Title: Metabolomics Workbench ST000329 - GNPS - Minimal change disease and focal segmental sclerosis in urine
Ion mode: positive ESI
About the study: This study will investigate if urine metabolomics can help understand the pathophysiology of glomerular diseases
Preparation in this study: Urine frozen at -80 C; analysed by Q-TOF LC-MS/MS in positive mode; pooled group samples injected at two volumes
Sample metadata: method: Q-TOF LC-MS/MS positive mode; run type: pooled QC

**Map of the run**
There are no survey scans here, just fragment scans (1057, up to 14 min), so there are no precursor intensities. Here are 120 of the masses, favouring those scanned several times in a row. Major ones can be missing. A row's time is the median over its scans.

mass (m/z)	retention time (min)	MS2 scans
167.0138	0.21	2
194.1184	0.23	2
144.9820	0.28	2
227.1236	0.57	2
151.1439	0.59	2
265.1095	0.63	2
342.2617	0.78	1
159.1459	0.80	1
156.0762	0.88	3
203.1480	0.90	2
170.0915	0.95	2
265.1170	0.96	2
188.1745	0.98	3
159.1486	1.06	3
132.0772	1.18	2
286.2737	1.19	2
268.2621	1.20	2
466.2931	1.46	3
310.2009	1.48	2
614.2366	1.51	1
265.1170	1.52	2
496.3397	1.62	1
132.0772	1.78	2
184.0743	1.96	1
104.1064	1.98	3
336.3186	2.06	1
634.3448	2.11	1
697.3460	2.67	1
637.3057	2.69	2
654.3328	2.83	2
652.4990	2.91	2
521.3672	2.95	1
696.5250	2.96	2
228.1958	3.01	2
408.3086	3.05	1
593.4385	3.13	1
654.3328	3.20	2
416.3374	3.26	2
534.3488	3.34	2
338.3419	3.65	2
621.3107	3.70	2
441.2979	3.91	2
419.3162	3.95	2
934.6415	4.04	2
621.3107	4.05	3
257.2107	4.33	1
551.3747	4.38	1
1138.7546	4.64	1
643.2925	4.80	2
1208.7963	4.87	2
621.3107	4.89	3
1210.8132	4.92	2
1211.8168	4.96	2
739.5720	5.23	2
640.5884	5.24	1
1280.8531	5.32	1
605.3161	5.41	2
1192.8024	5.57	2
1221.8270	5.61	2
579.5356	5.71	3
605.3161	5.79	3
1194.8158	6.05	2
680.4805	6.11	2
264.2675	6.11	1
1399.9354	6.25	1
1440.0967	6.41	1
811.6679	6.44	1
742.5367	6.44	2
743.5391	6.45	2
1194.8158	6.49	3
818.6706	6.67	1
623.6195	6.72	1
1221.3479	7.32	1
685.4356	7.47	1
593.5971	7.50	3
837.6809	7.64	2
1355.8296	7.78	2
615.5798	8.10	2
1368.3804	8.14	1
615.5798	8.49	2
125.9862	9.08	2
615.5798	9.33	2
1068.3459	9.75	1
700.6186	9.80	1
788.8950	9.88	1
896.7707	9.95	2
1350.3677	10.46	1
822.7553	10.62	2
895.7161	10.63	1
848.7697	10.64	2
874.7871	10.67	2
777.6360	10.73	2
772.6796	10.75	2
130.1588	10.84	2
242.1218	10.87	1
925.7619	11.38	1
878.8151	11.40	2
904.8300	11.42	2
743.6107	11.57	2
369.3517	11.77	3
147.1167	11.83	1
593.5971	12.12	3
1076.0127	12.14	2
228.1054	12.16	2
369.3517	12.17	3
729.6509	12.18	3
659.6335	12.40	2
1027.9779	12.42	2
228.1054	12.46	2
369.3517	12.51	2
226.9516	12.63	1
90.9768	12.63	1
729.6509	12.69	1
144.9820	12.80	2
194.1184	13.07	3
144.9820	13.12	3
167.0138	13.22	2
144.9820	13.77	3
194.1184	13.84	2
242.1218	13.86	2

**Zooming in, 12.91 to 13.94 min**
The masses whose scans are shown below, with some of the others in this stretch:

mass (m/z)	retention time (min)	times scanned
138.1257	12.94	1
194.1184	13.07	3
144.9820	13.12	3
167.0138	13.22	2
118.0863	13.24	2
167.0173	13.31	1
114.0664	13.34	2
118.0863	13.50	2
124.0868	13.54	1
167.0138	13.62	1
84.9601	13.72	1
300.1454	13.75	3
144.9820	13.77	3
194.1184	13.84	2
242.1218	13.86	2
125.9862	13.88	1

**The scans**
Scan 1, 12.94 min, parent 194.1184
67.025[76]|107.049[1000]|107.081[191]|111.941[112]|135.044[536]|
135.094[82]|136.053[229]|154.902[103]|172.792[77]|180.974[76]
Best ion formula, uncertain: C11H16NO2+. This scan alone may not settle the call.
Peak assignments:
  135.044 = C8H7O2+ (loss of C3H9N)
  107.049 = C7H7O+ (loss of C4H9NO)

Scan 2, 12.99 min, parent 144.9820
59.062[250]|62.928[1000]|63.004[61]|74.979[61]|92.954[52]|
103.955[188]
Likely inorganic or metal-containing ion. This scan alone may not settle the call.

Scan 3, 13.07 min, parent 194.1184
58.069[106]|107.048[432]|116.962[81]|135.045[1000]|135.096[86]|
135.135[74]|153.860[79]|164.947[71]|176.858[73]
Best ion formula, uncertain: C11H16NO2+. This scan alone may not settle the call.

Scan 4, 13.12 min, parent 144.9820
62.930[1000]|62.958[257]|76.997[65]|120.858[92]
Best ion formula, uncertain: C2H7ClO3P+. Some main peaks are unassigned, so the spectrum may be mixed.

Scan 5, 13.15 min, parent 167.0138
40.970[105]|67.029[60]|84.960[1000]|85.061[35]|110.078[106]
Likely inorganic or metal-containing ion. This scan alone may not settle the call.

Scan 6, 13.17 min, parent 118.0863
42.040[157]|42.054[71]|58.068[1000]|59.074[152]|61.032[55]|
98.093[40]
Best ion formula, uncertain: C5H12NO2+. Some main peaks are unassigned, so the spectrum may be mixed.

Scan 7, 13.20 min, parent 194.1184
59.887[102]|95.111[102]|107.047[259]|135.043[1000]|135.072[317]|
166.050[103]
Best ion formula, uncertain: C11H16NO2+.
Peak assignments:
  135.043 = C8H7O2+ (loss of C3H9N)

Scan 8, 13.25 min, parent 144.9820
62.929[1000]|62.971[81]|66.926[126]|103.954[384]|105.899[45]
Likely inorganic or metal-containing ion. This scan alone may not settle the call.

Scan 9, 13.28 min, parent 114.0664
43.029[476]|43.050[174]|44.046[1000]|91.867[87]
Best ion formula, uncertain: C4H8N3O+. This spectrum alone may not be enough to confirm it. Some main peaks are unassigned, so the spectrum may be mixed.

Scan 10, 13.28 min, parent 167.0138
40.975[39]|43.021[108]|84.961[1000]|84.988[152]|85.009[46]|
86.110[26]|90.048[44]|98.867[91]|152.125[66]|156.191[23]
Likely inorganic or metal-containing ion. This scan alone may not settle the call.

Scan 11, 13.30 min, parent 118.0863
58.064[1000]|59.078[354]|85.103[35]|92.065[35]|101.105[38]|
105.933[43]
Composition C5H12NO2+; not identified further.
Peak assignments:
  58.064 = C3H8N+ (loss of C2H4O2)

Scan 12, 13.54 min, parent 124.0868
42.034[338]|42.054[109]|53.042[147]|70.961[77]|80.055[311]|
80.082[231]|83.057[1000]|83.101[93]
Best ion formula, uncertain: C6H10N3+. This scan alone may not settle the call. Some main peaks are unassigned, so the spectrum may be mixed.

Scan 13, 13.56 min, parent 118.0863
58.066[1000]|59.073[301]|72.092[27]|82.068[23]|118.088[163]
Composition C5H12NO2+; not identified further.
Peak assignments:
  58.066 = C3H8N+ (loss of C2H4O2)

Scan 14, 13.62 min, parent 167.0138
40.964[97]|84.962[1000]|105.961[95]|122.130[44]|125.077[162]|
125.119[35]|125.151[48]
Likely inorganic or metal-containing ion. This scan alone may not settle the call.

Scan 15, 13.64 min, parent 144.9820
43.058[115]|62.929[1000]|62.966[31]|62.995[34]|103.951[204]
Likely inorganic or metal-containing ion. This scan alone may not settle the call.

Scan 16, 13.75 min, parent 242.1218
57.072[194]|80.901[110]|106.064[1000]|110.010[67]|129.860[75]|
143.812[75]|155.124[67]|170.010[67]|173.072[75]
Formula candidates: C8H20NO7+ 0.08.

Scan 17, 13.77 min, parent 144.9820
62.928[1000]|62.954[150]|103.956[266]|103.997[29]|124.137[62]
Likely inorganic or metal-containing ion. This scan alone may not settle the call.

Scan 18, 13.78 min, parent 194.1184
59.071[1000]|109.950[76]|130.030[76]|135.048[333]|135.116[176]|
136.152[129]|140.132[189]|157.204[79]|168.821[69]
Composition C11H16NO2+; not identified further. This scan alone may not settle the call. Some main peaks are unassigned, so the spectrum may be mixed.

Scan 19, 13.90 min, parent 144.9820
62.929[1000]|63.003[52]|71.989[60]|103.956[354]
Likely inorganic or metal-containing ion. This scan alone may not settle the call.

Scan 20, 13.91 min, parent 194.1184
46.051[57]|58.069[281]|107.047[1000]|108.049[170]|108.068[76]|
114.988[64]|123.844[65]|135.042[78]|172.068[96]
Composition C11H16NO2+; not identified further. This scan alone may not settle the call. Some main peaks are unassigned, so the spectrum may be mixed.

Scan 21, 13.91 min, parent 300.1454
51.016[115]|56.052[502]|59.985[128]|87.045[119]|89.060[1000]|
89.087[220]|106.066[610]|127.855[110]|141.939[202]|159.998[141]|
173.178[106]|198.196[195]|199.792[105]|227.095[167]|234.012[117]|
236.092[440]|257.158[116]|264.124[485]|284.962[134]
Mass differences fit 2 H2O to 264.124. Small ions: 106.066 C7H8N+, 89.060 C4H9O2+, 87.045 C4H7O2+. Commonly read as 89.060 (polyethylene glycol unit), though other structures fit.

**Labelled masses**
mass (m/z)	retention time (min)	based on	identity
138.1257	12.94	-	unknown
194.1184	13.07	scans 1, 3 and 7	tentatively C11H16NO2+
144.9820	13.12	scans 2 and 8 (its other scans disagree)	probably an inorganic or metal-containing ion
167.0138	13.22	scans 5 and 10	probably an inorganic or metal-containing ion
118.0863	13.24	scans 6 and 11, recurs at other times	tentatively C5H12NO2+ (the spectrum may be mixed) (perhaps background, or a peak's tail)
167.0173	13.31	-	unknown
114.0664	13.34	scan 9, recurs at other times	tentatively C4H8N3O+ (the spectrum may be mixed) (perhaps background, or a peak's tail)
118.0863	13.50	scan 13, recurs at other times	C5H12NO2+ (perhaps background, or a peak's tail)
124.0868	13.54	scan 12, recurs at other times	tentatively C6H10N3+ (the spectrum may be mixed) (perhaps background, or a peak's tail)
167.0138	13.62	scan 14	probably an inorganic or metal-containing ion
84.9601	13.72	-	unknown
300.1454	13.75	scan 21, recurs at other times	unknown (perhaps background, or a peak's tail)
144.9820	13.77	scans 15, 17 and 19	probably an inorganic or metal-containing ion
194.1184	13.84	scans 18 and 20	probably C11H16NO2+ (the spectrum may be mixed)
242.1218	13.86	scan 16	unknown
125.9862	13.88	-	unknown